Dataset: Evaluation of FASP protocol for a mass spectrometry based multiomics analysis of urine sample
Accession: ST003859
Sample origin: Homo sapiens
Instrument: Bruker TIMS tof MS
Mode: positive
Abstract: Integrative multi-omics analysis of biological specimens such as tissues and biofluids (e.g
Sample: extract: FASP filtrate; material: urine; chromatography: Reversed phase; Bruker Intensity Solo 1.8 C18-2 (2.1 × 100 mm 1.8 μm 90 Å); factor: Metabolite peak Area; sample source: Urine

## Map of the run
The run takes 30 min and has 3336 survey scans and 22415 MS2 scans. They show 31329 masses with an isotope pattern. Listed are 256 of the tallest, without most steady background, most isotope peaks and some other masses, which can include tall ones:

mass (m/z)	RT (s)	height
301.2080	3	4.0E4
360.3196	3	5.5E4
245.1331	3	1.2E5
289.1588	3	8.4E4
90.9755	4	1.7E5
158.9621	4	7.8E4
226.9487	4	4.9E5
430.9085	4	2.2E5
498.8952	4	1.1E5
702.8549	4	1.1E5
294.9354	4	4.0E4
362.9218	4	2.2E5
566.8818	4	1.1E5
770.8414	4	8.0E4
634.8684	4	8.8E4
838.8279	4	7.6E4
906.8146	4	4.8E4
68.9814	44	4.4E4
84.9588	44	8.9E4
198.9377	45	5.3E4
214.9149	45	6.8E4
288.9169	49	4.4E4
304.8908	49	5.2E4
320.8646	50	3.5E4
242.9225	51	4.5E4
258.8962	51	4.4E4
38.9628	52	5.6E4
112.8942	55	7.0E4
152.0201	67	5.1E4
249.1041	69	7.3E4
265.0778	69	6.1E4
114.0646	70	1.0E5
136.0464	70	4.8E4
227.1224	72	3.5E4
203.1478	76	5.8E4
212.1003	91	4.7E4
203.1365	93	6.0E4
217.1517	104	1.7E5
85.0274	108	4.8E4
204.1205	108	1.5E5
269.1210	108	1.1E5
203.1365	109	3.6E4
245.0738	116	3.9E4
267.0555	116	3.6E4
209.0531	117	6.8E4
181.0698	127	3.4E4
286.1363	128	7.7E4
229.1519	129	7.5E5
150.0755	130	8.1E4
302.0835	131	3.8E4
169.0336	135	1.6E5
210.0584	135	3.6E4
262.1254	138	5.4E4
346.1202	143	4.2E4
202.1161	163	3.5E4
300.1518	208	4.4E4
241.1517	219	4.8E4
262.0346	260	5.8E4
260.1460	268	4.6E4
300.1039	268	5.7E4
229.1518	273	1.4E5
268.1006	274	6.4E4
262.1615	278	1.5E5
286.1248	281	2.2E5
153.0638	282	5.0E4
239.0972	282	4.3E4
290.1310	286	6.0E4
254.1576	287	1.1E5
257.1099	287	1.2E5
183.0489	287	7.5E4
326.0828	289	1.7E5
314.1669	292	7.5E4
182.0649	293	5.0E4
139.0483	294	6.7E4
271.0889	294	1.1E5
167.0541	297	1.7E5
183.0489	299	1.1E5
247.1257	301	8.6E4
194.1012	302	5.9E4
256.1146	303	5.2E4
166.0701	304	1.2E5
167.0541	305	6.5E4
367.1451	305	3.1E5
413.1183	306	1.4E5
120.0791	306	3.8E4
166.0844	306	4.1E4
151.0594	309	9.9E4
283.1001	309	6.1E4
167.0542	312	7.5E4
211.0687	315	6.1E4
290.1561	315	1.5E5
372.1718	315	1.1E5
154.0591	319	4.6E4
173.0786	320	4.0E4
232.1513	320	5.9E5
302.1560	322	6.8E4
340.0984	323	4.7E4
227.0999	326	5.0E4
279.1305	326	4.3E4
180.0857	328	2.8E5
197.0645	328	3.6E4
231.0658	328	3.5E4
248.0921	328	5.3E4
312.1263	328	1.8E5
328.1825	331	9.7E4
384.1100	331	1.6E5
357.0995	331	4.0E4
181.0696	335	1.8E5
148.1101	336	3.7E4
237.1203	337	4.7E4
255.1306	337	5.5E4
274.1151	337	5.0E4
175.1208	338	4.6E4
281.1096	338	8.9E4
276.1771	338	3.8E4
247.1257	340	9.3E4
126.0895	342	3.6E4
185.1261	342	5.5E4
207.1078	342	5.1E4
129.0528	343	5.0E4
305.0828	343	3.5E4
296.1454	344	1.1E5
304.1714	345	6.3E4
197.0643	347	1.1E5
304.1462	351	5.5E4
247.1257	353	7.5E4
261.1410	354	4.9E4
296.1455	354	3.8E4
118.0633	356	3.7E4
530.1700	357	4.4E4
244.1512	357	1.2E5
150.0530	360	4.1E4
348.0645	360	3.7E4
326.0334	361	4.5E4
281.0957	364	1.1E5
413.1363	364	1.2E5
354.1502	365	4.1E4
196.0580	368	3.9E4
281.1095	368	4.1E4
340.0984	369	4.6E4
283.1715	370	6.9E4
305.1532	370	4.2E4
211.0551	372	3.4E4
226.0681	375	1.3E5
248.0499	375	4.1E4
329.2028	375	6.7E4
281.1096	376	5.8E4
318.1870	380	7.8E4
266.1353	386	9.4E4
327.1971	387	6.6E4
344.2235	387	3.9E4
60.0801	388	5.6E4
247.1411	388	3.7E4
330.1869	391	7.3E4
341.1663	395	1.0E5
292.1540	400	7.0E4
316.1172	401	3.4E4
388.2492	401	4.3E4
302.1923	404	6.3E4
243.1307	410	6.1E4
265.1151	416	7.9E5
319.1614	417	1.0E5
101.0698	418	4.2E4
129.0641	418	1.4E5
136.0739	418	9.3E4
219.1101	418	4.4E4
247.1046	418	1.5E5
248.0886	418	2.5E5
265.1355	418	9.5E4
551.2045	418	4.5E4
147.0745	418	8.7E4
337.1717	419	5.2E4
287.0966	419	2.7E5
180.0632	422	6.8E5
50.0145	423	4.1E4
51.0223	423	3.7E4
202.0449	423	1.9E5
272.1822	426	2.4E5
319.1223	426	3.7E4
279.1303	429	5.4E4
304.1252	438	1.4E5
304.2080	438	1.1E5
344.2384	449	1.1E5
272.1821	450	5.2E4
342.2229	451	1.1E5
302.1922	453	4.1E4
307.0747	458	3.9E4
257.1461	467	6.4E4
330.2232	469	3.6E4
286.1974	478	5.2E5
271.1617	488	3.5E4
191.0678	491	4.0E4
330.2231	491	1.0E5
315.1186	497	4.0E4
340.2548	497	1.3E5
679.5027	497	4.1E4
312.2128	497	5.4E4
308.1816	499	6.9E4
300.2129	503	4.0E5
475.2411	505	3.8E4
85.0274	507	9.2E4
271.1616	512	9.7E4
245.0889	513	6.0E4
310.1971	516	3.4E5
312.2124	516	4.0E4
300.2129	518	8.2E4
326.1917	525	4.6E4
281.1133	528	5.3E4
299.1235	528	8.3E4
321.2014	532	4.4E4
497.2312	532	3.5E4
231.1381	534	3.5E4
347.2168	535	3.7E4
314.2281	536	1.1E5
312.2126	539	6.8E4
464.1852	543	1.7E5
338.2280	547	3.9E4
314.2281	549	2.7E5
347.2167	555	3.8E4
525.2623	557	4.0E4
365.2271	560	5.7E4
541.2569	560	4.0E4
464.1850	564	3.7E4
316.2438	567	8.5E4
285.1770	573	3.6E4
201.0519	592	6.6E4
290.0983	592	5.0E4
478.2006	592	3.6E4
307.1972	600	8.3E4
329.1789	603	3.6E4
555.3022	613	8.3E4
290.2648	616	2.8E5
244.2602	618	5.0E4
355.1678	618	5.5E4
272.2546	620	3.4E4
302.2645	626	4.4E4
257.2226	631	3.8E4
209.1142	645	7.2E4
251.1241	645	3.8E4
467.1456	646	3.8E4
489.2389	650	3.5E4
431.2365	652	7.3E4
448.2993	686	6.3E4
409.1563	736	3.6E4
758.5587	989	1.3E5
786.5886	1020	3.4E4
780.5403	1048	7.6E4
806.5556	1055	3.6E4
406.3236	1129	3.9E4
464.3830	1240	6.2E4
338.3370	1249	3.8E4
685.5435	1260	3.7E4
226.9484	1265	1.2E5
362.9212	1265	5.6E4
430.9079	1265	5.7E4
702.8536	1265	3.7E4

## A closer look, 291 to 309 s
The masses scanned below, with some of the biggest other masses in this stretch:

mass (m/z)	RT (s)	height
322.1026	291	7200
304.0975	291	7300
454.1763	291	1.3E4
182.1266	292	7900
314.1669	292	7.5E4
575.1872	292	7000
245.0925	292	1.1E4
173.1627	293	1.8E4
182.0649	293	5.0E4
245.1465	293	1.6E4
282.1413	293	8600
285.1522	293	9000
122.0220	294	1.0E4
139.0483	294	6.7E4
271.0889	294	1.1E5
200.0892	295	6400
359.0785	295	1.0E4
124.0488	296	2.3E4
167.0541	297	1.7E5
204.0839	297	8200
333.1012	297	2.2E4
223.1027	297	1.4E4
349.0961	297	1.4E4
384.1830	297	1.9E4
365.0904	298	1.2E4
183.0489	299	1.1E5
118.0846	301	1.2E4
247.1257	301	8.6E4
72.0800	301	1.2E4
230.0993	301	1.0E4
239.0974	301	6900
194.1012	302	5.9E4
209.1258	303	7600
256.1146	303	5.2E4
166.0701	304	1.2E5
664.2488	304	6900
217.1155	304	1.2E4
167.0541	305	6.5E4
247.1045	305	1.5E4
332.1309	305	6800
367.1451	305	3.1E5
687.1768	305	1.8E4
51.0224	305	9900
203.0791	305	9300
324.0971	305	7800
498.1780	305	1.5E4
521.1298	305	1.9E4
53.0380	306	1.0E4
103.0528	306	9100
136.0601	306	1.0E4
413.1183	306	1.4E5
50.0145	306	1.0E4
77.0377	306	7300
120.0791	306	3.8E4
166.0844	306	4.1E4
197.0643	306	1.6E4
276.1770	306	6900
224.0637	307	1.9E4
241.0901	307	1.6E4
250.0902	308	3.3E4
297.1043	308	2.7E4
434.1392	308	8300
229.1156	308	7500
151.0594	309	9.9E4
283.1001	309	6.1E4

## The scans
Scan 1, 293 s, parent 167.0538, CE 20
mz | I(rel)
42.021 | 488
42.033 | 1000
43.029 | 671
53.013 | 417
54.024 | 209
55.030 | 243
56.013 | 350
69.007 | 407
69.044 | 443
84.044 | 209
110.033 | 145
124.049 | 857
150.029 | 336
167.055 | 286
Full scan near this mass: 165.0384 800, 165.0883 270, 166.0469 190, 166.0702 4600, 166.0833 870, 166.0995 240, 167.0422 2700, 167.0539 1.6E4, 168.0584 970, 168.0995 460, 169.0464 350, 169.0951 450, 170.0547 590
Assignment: Ion formula probably C6H7N4O2+. Confidence 0.72.
Peaks: 167.055 C6H7N4O2+ (precursor) | 150.029 C6H4N3O2+ (loss of NH3) | 124.049 C5H6N3O+ (loss of HNCO) | 110.033 C4H4N3O+ (loss of C2H3NO) | 84.044 C4H6NO+ (loss of C2HN3O) | 69.044 C3H5N2+ (loss of C3H2N2O2) | 69.007 C2HN2O+ (loss of C4H6N2O) | 56.013 C2H2NO+ (loss of C4H5N3O) | 55.030 C2H3N2+ (loss of C4H4N2O2) | 53.013 C2HN2+ (loss of C4H6N2O2) | 42.033 C2H4N+ (loss of C4H3N3O2)

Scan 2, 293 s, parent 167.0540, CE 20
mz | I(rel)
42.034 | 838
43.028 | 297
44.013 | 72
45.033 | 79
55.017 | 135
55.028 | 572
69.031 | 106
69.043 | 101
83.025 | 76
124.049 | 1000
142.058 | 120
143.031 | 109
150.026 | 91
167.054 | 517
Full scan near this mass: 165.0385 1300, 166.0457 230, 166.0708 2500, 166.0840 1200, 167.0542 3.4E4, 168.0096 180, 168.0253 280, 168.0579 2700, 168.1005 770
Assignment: Ion C6H7N4O2+, likely [M+H]+ of C6H6N4O2; structure open. Confidence 0.94.
Ranked candidates for C6H6N4O2 [M+H]+: 9-Methylxanthine, Cn1cnc2c(=O)[nH]c(=O)[nH]c21 (0.06) | 7-methylxanthine, Cn1cnc2nc(O)nc(O)c21 (0.05) | 5-amino-3-methylimidazo[4,5-d][1,3]oxazin-7-one, Cn1cnc2c(=O)oc(N)nc21 (0.04) | none of these (0.85)
Peaks: 167.054 C6H7N4O2+ (precursor) | 124.049 C5H6N3O+ (loss of HNCO) | 83.025 C3H3N2O+ (loss of C3H4N2O) | 69.043 C3H5N2+ (loss of C3H2N2O2) | 55.028 C2H3N2+ (loss of C4H4N2O2) | 55.017 C3H3O+ (loss of C3H4N4O) | 44.013 CH2NO+ (loss of C5H5N3O) | 42.034 C2H4N+ (loss of C4H3N3O2)

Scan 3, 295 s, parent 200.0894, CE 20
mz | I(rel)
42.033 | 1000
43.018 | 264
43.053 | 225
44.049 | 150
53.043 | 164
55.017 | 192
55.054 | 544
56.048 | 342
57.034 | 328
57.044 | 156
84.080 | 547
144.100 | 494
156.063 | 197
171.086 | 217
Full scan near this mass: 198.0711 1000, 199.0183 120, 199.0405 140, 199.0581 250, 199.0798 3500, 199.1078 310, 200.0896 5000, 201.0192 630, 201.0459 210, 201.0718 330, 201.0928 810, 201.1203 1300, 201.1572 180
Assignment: Ion formula probably C9H14NO4+. A better scan would help confirm this. Confidence 0.80.
Peaks: 144.100 C7H14NO2+ (loss of C2O2) | 84.080 C5H10N+ (loss of C4H4O4) | 57.034 C3H5O+ (loss of C6H9NO3) | 56.048 C3H6N+ (loss of C6H8O4) | 55.054 C4H7+ (loss of C5H7NO4) | 55.017 C3H3O+ (loss of C6H11NO3) | 44.049 C2H6N+ (loss of C7H8O4) | 43.053 C3H7+ (loss of C6H7NO4) | 43.018 C2H3O+ (loss of C7H11NO3) | 42.033 C2H4N+ (loss of C7H10O4)

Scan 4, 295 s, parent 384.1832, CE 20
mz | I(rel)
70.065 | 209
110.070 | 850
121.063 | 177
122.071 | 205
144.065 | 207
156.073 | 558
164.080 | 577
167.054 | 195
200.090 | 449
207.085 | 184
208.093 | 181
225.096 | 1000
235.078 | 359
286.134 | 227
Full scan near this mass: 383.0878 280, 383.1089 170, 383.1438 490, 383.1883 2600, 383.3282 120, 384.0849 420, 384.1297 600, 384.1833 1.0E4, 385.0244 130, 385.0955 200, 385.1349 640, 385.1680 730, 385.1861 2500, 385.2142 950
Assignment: Ion formula probably C16H26N5O6+. A better scan would help confirm this. Confidence 0.77.
Peaks: 225.096 C9H13N4O3+ (loss of C7H13NO3) | 208.093 C6H14N3O5+ (loss of C10H12N2O) | 164.080 C8H10N3O+ | 144.065 C6H10NO3+ | 122.071 C6H8N3+ | 121.063 C8H9O+ | 110.070 C5H8N3+ | 70.065 C4H8N+

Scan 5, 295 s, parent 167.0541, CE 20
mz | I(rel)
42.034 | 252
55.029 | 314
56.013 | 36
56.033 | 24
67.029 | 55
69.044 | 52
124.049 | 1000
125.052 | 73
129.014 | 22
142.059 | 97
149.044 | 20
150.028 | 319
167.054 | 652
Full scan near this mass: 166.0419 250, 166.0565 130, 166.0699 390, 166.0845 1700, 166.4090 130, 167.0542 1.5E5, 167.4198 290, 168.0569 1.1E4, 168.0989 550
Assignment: Level 3: related to the [M+H]+ ion of 7-MeG, Cn1cnc2[nH]c(=N)nc(O)c21, with +O -HN (+0.9840 Da). Likely C6H6N4O2, observed as [M+H]+. Treat the relationship as a lead only.
Peaks: 167.054 C6H7N4O2+ (precursor) | 150.028 C6H4N3O2+ (loss of NH3) | 149.044 C6H5N4O+ (loss of H2O) | 124.049 C5H6N3O+ (loss of HNCO) | 69.044 C3H5N2+ (loss of C3H2N2O2) | 67.029 C3H3N2+ (loss of C3H4N2O2) | 42.034 C2H4N+ (loss of C4H3N3O2)

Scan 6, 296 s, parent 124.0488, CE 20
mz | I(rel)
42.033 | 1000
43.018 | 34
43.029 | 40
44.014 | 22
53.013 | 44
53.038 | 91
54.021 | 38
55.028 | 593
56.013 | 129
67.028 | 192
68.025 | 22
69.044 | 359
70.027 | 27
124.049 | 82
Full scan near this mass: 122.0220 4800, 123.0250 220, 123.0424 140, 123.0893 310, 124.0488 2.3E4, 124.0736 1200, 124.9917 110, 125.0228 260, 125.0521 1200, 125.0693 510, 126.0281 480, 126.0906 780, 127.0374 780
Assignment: Comes out with scan 2, whose fragments include this mass, so it may be a piece broken off in the ion source. Going by this scan only: Composition C5H6N3O+; not identified further. Confidence 1.00.
Peaks: 124.049 C5H6N3O+ (precursor) | 69.044 C3H5N2+ (loss of C2HNO) | 67.028 C3H3N2+ (loss of C2H3NO) | 56.013 C2H2NO+ (loss of C3H4N2) | 55.028 C2H3N2+ (loss of C3H3NO) | 53.038 C4H5+ (loss of CHN3O) | 53.013 C2HN2+ (loss of C3H5NO) | 42.033 C2H4N+ (loss of C3H2N2O)

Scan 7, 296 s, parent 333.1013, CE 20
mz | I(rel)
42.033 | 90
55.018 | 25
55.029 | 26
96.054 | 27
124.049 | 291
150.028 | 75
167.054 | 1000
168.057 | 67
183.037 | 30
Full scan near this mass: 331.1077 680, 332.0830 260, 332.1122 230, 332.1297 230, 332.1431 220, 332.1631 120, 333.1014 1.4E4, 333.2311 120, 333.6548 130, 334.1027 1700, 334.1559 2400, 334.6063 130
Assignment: Elutes with scan 2, and the two masses fit one molecule, C6H6N4O2, as [M+H]+ there and [2M+H]+ here. So this ion is probably C12H13N8O4+.
Peaks: 167.054 C6H7N4O2+ (loss of C6H6N4O2) | 150.028 C6H4N3O2+ (loss of C6H9N5O2) | 42.033 C2H4N+

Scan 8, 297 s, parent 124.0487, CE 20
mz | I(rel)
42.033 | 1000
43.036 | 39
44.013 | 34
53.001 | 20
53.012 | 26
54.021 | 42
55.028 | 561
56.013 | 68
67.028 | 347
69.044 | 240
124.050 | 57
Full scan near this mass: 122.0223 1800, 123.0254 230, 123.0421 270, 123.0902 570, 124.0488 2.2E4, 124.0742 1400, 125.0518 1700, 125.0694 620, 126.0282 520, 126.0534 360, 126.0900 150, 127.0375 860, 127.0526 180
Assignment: Comes out with scan 2, which has this ion among its fragments, so it may be a piece formed before the scan. Without that clue: Ion C5H6N3O+, likely [M+H]+ of C5H5N3O; structure open. Confidence 0.98.
Peaks: 124.050 C5H6N3O+ (precursor) | 69.044 C3H5N2+ (loss of C2HNO) | 67.028 C3H3N2+ (loss of C2H3NO) | 56.013 C2H2NO+ (loss of C3H4N2) | 55.028 C2H3N2+ (loss of C3H3NO) | 42.033 C2H4N+ (loss of C3H2N2O)

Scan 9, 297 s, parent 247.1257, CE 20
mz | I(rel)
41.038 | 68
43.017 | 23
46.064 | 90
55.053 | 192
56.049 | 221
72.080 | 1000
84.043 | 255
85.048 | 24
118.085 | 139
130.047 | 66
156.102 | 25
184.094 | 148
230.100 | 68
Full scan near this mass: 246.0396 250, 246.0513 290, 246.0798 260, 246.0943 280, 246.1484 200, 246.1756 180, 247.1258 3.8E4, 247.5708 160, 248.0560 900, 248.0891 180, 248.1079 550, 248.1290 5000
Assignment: Composition C10H19N2O5+; not identified further. Confidence 1.00. Likely class: Carboxylic acids and derivatives.
Peaks: 230.100 C10H16NO5+ (loss of NH3) | 184.094 C9H14NO3+ (loss of CH5NO2) | 130.047 C5H8NO3+ (loss of C5H11NO2) | 118.085 C5H12NO2+ (loss of C5H7NO3) | 84.043 C4H6NO+ (loss of C6H13NO4) | 72.080 C4H10N+ (loss of C6H9NO5) | 56.049 C3H6N+ (loss of C7H13NO5) | 55.053 C4H7+ (loss of C6H12N2O5) | 46.064 C2H8N+ | 41.038 C3H5+

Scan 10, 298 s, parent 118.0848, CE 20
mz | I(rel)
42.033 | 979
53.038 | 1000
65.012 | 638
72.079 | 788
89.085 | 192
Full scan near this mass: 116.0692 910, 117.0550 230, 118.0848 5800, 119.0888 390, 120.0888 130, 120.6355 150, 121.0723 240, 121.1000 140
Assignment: Elutes with scan 9, whose fragments include this mass, so it may be a piece broken off in the ion source. From this scan alone: Composition C5H12NO2+; not identified further. Possibly formed in the source. Confidence 0.95.
Peaks: 72.079 C4H10N+ (loss of CH2O2) | 53.038 C4H5+ | 42.033 C2H4N+ (loss of C3H8O2)

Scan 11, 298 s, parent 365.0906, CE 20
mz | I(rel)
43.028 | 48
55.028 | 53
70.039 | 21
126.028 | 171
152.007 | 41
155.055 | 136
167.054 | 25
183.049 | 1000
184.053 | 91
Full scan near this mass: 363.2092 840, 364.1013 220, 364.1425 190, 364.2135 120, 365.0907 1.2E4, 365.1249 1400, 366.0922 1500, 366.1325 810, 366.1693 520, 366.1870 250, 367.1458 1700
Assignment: Composition C12H13N8O6+; not identified further. Confidence 0.91. Likely class: Imidazopyrimidines.
Peaks: 183.049 C6H7N4O3+ (loss of C6H6N4O3) | 55.028 C2H3N2+

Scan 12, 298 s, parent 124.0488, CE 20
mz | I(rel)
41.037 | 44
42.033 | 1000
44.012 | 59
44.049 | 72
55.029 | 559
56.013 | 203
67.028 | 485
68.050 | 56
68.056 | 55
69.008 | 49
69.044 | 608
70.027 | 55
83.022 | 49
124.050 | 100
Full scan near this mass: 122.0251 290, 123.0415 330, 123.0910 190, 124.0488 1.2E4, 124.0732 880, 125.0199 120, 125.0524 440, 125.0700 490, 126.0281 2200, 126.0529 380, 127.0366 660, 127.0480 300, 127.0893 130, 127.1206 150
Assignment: Appears at about the same time as scan 2, which has this ion among its fragments, so it may be a piece broken off in the ion source. From this scan alone: Composition C5H6N3O+; not identified further. Possibly formed in the source. Confidence 1.00.
Peaks: 124.050 C5H6N3O+ (precursor) | 83.022 C3H3N2O+ (loss of C2H3N) | 70.027 C3H4NO+ (loss of C2H2N2) | 69.044 C3H5N2+ (loss of C2HNO) | 69.008 C2HN2O+ (loss of C3H5N) | 68.050 C4H6N+ (loss of CN2O) | 67.028 C3H3N2+ (loss of C2H3NO) | 56.013 C2H2NO+ (loss of C3H4N2) | 55.029 C2H3N2+ (loss of C3H3NO) | 44.012 CH2NO+ (loss of C4H4N2) | 42.033 C2H4N+ (loss of C3H2N2O) | 41.037 C3H5+ (loss of C2HN3O)

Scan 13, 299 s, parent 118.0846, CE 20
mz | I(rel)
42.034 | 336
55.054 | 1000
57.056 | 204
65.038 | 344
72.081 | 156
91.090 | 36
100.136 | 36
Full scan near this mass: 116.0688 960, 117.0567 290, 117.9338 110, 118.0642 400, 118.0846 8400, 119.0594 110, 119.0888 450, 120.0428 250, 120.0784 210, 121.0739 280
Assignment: Comes out with scan 9, whose fragments include this mass, so it may be a piece formed before the scan. From this scan alone: Tentative: VALINE (C5H11NO2, [M+H]+), CC(C)C(N)C(=O)O, or a close isomer.
Peaks: 72.081 C4H10N+ (loss of CH2O2) | 65.038 C5H5+ (loss of 2 H2O + NH3) | 55.054 C4H7+ (loss of CH5NO2) | 42.034 C2H4N+ (loss of C3H8O2)

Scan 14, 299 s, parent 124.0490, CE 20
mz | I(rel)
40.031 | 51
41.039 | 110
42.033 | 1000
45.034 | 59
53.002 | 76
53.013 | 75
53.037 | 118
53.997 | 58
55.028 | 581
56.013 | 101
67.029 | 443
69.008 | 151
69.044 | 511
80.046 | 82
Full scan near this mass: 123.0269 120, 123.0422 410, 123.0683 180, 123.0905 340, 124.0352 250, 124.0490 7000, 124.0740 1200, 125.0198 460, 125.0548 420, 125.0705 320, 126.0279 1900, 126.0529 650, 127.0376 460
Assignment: Appears at about the same time as scan 2, which has this ion among its fragments, so it may be a piece formed before the scan. From this scan alone: Composition C5H6N3O+; not identified further. Possibly formed in the source. Confidence 1.00.
Peaks: 69.044 C3H5N2+ (loss of C2HNO) | 69.008 C2HN2O+ (loss of C3H5N) | 67.029 C3H3N2+ (loss of C2H3NO) | 56.013 C2H2NO+ (loss of C3H4N2) | 55.028 C2H3N2+ (loss of C3H3NO) | 53.997 C2NO+ (loss of C3H6N2) | 53.037 C4H5+ (loss of CHN3O) | 53.013 C2HN2+ (loss of C3H5NO) | 53.002 C3HO+ (loss of C2H5N3) | 42.033 C2H4N+ (loss of C3H2N2O) | 41.039 C3H5+ (loss of C2HN3O)

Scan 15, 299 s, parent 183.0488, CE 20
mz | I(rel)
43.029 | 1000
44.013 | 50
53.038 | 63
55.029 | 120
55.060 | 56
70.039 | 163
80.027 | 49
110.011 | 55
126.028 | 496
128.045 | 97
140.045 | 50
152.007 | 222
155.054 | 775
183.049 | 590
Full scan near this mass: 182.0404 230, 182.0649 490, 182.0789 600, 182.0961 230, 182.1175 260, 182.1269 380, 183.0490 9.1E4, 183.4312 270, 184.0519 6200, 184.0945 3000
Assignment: Likely 1-methyluric acid, Cn1c(=O)[nH]c2[nH]c(=O)[nH]c2c1=O (C6H6N4O3, [M+H]+). Confidence 0.75.
Ranked candidates for C6H6N4O3 [M+H]+: 1-methyluric acid, Cn1c(=O)[nH]c2[nH]c(=O)[nH]c2c1=O (0.75) | CN1C(=O)NC(=N)C(=NC=O)C1=O (0.10) | 2-methoxy-7,9-dihydro-1H-purine-6,8-dione, COc1nc2[nH]c(=O)[nH]c2c(=O)[nH]1 (0.04) | none of these (0.11)
Peaks: 183.049 C6H7N4O3+ (precursor) | 155.054 C5H7N4O2+ (loss of CO) | 140.045 C5H6N3O2+ (loss of HNCO) | 128.045 C4H6N3O2+ (loss of C2HNO) | 126.028 C4H4N3O2+ (loss of C2H3NO) | 55.029 C2H3N2+ (loss of C4H4N2O3) | 53.038 C4H5+ (loss of C2H2N4O3) | 44.013 CH2NO+ (loss of C5H5N3O2)

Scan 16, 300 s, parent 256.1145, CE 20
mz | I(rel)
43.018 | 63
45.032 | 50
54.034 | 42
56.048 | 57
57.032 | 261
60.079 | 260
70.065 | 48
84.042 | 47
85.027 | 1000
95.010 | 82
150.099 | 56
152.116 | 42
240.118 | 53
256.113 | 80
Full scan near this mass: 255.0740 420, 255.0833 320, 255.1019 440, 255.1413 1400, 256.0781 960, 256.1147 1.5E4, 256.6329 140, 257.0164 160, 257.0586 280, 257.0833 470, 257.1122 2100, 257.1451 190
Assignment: Composition C12H18NO5+; not identified further. Confidence 0.96.
Ranked candidates for C12H17NO5 [M+H]+: 2-furoylcarnitine, C[N+](C)(C)CC(CC(=O)[O-])OC(=O)c1ccco1 (0.52) | none of these (0.48)
Peaks: 95.010 C5H3O2+ (loss of C7H15NO3) | 85.027 C4H5O2+ (loss of C8H13NO3) | 70.065 C4H8N+ (loss of C8H10O5) | 60.079 C3H10N+ (loss of C9H8O5) | 57.032 C3H5O+ (loss of C9H13NO4) | 56.048 C3H6N+ | 54.034 C3H4N+ | 45.032 C2H5O+ | 43.018 C2H3O+

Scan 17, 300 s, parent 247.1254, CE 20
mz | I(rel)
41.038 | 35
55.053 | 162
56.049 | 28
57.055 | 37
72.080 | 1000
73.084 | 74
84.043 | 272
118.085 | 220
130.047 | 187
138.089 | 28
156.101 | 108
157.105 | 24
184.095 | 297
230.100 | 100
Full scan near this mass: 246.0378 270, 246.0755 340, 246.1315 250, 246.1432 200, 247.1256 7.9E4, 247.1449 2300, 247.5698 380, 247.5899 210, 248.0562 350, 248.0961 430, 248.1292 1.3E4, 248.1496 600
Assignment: Composition C10H19N2O5+; not identified further. Confidence 1.00. Likely class: Carboxylic acids and derivatives.
Peaks: 230.100 C10H16NO5+ (loss of NH3) | 184.095 C9H14NO3+ (loss of CH5NO2) | 156.101 C8H14NO2+ (loss of C2H5NO3) | 130.047 C5H8NO3+ (loss of C5H11NO2) | 118.085 C5H12NO2+ (loss of C5H7NO3) | 84.043 C4H6NO+ (loss of C6H13NO4) | 72.080 C4H10N+ (loss of C6H9NO5) | 55.053 C4H7+ (loss of C6H12N2O5)

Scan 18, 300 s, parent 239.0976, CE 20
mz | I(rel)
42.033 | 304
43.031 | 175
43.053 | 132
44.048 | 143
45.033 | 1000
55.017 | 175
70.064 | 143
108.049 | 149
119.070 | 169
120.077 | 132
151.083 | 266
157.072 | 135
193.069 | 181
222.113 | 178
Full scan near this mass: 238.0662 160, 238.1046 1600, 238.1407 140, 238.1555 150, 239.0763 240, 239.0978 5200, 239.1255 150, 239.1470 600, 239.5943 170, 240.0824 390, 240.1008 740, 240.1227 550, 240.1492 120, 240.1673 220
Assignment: Composition C9H16N2NaO4+; not identified further. Another ion of the same compound would help confirm this. Confidence 0.91.
Peaks: 151.083 C6H12N2NaO+ (loss of C3H4O3) | 120.077 C6H11NNa+ (loss of C3H5NO4) | 119.070 C5H11O3+ (loss of C4H5N2NaO) | 70.064 C4H8N+ (loss of C5H8NNaO4) | 45.033 C2H5O+ (loss of C7H11N2NaO3) | 44.048 C2H6N+ (loss of C7H10NNaO4) | 43.053 C3H7+ (loss of C6H9N2NaO4) | 42.033 C2H4N+ (loss of C7H12NNaO4)

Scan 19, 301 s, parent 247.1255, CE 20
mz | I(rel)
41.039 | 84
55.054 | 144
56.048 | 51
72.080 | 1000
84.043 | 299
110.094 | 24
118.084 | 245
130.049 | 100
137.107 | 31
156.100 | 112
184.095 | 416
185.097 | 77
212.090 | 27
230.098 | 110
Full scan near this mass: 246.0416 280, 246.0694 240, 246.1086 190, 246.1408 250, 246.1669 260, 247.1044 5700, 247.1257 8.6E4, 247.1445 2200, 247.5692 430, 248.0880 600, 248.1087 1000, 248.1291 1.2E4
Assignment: Composition C10H19N2O5+; not identified further. Confidence 1.00. Likely class: Carboxylic acids and derivatives.
Peaks: 184.095 C9H14NO3+ (loss of CH5NO2) | 156.100 C8H14NO2+ (loss of C2H5NO3) | 130.049 C5H8NO3+ (loss of C5H11NO2) | 118.084 C5H12NO2+ (loss of C5H7NO3) | 84.043 C4H6NO+ (loss of C6H13NO4) | 72.080 C4H10N+ (loss of C6H9NO5) | 56.048 C3H6N+ (loss of C7H13NO5) | 55.054 C4H7+ (loss of C6H12N2O5) | 41.039 C3H5+

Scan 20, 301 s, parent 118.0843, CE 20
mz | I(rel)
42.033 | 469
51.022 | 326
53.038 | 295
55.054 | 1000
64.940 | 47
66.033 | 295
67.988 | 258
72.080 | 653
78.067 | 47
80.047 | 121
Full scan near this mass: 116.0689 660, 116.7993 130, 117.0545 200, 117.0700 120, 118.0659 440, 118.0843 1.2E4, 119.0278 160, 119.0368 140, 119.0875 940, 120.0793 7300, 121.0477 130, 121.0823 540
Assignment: Comes out with scan 9, whose fragments include this mass, so it may be a piece formed before the scan. Going by this scan only: Composition C5H12NO2+; not identified further. Possibly formed in the source. Confidence 0.92.
Peaks: 72.080 C4H10N+ (loss of CH2O2) | 66.033 C4H4N+ | 55.054 C4H7+ (loss of CH5NO2) | 53.038 C4H5+ | 51.022 C4H3+ | 42.033 C2H4N+ (loss of C3H8O2)

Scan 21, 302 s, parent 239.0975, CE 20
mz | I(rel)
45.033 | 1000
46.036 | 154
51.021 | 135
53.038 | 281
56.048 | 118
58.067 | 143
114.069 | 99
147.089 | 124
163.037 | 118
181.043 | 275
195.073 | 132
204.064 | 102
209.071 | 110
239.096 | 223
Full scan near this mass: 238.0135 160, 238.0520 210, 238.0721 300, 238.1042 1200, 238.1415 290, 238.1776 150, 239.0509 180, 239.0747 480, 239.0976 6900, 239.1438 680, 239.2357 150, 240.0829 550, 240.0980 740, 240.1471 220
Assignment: Composition C9H16N2NaO4+; not identified further. Another ion of the same compound would help confirm this. Confidence 0.91.
Peaks: 163.037 C7H8NaO3+ (loss of C2H8N2O) | 56.048 C3H6N+ (loss of C6H10NNaO4) | 53.038 C4H5+ (loss of C5H11N2NaO4) | 45.033 C2H5O+ (loss of C7H11N2NaO3)

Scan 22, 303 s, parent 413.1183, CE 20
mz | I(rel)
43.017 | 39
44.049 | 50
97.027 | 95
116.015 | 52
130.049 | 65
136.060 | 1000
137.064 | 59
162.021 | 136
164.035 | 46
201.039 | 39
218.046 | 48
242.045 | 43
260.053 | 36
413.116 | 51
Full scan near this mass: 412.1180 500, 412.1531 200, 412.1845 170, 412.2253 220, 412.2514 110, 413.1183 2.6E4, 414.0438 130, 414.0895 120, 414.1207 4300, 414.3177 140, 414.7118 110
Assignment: Ion C15H21N6O6S+, likely [M+H]+ of C15H20N6O6S; structure open. Confidence 0.94. Likely class: 5'-deoxyribonucleosides.
Ranked candidates for C15H20N6O6S [M+H]+: CC(=O)NC(CSCC1OC(n2cnc3c(N)ncnc32)C(O)C1O)C(=O)O (in silico) (0.22) | none of these (0.78)
Peaks: 162.021 C5H8NO3S+ | 130.049 C5H8NO3+ | 116.015 C4H6NOS+ | 97.027 C5H5O2+ | 44.049 C2H6N+

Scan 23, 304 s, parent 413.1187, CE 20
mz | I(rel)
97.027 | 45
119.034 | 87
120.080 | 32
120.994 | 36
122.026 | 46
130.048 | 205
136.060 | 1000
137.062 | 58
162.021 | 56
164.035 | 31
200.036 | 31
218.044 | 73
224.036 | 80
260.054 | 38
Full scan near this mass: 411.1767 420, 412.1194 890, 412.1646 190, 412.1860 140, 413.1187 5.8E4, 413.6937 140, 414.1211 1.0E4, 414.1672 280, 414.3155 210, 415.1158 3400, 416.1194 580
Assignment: Ion C15H21N6O6S+, likely [M+H]+ of C15H20N6O6S; structure open. Confidence 0.95. Likely class: 5'-deoxyribonucleosides.
Ranked candidates for C15H20N6O6S [M+H]+: CC(=O)NC(CSCC1OC(n2cnc3c(N)ncnc32)C(O)C1O)C(=O)O (in silico) (0.22) | none of these (0.78)
Peaks: 224.036 C10H10NO3S+ (loss of C5H11N5O3) | 162.021 C5H8NO3S+ | 130.048 C5H8NO3+ | 122.026 C3H8NO2S+ | 97.027 C5H5O2+

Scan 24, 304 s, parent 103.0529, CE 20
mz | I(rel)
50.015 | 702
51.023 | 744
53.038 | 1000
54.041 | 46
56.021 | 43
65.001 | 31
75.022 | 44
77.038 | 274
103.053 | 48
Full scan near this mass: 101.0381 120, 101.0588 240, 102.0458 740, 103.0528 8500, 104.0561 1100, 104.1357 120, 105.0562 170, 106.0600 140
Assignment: Ion formula probably C8H7+. Confidence 0.68.
Peaks: 103.053 C8H7+ (precursor) | 77.038 C6H5+ (loss of C2H2) | 53.038 C4H5+ (loss of C4H2) | 51.023 C4H3+ (loss of C4H4)

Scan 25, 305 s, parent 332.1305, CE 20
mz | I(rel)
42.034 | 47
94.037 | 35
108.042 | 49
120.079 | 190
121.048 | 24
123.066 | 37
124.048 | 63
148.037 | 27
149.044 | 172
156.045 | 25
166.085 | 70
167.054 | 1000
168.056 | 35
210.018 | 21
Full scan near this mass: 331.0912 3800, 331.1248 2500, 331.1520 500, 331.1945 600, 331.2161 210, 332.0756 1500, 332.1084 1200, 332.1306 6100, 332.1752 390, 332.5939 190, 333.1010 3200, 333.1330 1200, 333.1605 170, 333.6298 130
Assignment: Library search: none. Formula candidates: C12H23NNaO8+ 0.25.

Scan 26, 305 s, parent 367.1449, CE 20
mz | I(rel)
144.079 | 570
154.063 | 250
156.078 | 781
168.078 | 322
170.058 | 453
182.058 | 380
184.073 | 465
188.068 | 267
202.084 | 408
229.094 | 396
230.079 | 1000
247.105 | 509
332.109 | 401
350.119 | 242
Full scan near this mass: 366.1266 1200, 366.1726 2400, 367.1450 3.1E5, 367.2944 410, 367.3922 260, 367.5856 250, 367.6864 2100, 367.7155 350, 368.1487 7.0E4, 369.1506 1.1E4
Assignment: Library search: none. Formula candidates: C17H23N2O7+ 0.37. Losses from the precursor: NH3 to 350.119, H2O + NH3 to 332.109.

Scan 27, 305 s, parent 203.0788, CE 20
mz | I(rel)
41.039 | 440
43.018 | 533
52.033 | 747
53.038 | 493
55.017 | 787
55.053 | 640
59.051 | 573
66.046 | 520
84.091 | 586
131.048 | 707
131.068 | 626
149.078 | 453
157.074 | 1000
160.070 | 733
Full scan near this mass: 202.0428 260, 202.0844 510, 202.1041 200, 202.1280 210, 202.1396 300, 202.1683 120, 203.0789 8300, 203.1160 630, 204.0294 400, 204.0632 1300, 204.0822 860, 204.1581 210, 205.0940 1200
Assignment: Ion formula probably C9H12N2NaO2+. Another ion of the same compound would help confirm this. Confidence 0.71.
Peaks: 157.074 C8H10N2Na+ (loss of CH2O2) | 131.048 C9H7O+ | 59.051 C3H7O+ (loss of C6H5N2NaO) | 55.053 C4H7+ (loss of C5H5N2NaO2) | 53.038 C4H5+ (loss of C5H7N2NaO2) | 43.018 C2H3O+ (loss of C7H9N2NaO) | 41.039 C3H5+ (loss of C6H7N2NaO2)

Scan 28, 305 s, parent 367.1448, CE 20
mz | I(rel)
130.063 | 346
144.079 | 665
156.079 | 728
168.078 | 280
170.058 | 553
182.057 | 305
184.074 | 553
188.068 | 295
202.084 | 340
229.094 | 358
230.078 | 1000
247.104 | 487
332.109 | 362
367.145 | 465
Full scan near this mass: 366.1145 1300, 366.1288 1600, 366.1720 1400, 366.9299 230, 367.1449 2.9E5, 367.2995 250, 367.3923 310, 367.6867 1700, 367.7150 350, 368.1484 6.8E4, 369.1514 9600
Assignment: The ion at 184.074 would be the monomer if this is a proton-bound dimer. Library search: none. Formula candidates: C17H23N2O7+ 0.28. Losses from the precursor: H2O + NH3 to 332.109.

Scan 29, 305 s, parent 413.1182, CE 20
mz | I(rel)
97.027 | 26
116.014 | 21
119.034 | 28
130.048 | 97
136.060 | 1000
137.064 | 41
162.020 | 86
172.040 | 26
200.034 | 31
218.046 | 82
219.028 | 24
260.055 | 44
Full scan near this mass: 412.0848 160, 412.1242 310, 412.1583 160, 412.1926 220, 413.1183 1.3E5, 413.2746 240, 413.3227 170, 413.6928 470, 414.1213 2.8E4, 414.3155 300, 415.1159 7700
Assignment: Ion C15H21N6O6S+, likely [M+H]+ of C15H20N6O6S; structure open. Confidence 0.97. Likely class: 5'-deoxyribonucleosides.
Ranked candidates for C15H20N6O6S [M+H]+: CC(=O)NC(CSCC1OC(n2cnc3c(N)ncnc32)C(O)C1O)C(=O)O (in silico) (0.22) | none of these (0.78)
Peaks: 162.020 C5H8NO3S+

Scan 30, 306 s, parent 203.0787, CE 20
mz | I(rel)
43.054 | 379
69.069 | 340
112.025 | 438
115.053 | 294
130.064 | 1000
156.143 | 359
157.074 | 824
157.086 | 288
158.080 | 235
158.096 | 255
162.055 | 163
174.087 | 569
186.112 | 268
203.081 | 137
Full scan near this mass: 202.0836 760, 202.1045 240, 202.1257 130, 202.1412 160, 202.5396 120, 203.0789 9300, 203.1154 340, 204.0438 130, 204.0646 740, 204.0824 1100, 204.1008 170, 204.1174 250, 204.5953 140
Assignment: Ion formula probably C9H12N2NaO2+. Another ion of the same compound would help confirm this. Confidence 0.75.
Peaks: 162.055 C9H8NO2+ | 157.074 C8H10N2Na+ (loss of CH2O2) | 69.069 C5H9+ (loss of C4H3N2NaO2) | 43.054 C3H7+ (loss of C6H5N2NaO2)

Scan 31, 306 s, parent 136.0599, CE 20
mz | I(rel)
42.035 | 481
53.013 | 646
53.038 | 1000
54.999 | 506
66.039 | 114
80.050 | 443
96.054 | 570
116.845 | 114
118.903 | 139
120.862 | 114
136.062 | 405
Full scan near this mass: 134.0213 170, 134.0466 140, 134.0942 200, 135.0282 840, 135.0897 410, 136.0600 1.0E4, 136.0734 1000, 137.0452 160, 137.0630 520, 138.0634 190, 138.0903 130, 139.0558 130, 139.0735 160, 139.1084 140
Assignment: Elutes with scan 22, which has this ion among its fragments, so it may be a piece formed before the scan. From this scan alone: Ion formula probably C5H6N5+. A better scan would help confirm this. Confidence 0.76.
Peaks: 136.062 C5H6N5+ (precursor) | 96.054 C4H6N3+ (loss of CN2) | 53.013 C2HN2+ (loss of C3H5N3) | 42.035 C2H4N+ (loss of C3H2N4)

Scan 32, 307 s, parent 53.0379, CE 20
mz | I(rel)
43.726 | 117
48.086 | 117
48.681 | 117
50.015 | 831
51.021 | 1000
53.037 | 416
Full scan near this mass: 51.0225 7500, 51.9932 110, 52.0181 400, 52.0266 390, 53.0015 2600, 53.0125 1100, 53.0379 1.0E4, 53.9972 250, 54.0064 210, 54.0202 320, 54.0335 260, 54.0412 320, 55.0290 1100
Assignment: Comes out with scan 24, whose fragments include this mass, so it may be a piece broken off in the ion source. Going by this scan only: Composition C4H5+; not identified further. Possibly formed in the source.

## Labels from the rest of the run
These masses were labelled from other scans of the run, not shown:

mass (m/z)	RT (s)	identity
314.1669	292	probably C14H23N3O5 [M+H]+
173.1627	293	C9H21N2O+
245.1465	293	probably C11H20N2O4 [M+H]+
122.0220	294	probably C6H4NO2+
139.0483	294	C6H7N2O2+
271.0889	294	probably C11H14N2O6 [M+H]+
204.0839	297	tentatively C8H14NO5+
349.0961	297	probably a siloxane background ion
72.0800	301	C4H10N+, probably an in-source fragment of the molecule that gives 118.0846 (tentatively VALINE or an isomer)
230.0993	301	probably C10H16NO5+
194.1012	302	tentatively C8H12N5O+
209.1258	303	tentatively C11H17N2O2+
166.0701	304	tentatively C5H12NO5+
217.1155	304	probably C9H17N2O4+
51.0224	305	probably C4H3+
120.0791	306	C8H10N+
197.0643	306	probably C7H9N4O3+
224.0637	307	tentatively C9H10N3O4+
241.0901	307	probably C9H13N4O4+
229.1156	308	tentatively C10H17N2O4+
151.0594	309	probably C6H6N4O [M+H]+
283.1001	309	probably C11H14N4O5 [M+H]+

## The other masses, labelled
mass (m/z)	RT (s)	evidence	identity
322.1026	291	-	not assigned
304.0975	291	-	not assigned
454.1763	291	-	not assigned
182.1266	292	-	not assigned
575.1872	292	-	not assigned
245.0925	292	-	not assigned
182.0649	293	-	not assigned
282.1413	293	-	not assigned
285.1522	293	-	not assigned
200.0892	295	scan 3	tentatively C9H14NO4+
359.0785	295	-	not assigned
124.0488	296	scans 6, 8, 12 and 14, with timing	C5H6N3O+, probably an in-source fragment of the molecule that gives 167.0541 (C6H6N4O2)
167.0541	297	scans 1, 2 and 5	probably C6H6N4O2 [M+H]+
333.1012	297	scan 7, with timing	probably [2M+H]+ of the molecule that gives 167.0541 (C6H6N4O2)
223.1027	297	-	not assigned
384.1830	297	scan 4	tentatively C16H26N5O6+
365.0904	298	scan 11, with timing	probably [2M+H]+ of the molecule that gives 183.0489 (likely 1-methyluric acid)
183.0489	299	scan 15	likely 1-methyluric acid, C6H6N4O3 [M+H]+
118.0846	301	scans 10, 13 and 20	tentatively VALINE or an isomer, C5H11NO2 [M+H]+
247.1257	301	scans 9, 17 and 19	C10H19N2O5+
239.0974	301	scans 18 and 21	probably C9H16N2NaO4+
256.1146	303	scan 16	C12H18NO5+
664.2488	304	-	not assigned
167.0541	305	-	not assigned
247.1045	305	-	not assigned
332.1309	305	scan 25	not assigned
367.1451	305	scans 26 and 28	not assigned
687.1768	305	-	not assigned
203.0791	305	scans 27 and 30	tentatively C9H12N2NaO2+
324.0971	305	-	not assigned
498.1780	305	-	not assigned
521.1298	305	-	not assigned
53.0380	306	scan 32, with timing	C4H5+, probably an in-source fragment of the molecule that gives 203.0791 (tentatively C9H12N2NaO2+)
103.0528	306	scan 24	tentatively C8H7+
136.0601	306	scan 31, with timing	C5H6N5+, probably an in-source fragment of the molecule that gives 413.1183 (C15H20N6O6S)
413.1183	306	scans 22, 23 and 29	probably C15H20N6O6S [M+H]+
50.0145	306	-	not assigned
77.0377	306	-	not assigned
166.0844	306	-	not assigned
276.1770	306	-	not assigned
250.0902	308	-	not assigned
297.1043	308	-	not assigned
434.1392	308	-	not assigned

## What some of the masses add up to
- At 297 s, 3 masses probably come from one molecule, C6H6N4O2: 167.0541 [M+H]+, 333.1012 [2M+H]+ and 124.0488 fragment.
- At 299 s, 2 masses probably come from one molecule, likely 1-methyluric acid (C6H6N4O3): 183.0489 [M+H]+ and 365.0904 [2M+H]+.
- At 301 s, 2 masses probably come from one molecule, tentatively VALINE or an isomer (C5H11NO2): 118.0846 [M+H]+ and 72.0800 fragment.
- At 306 s, 2 masses probably come from one molecule, C15H20N6O6S: 413.1183 [M+H]+ and 136.0601 fragment.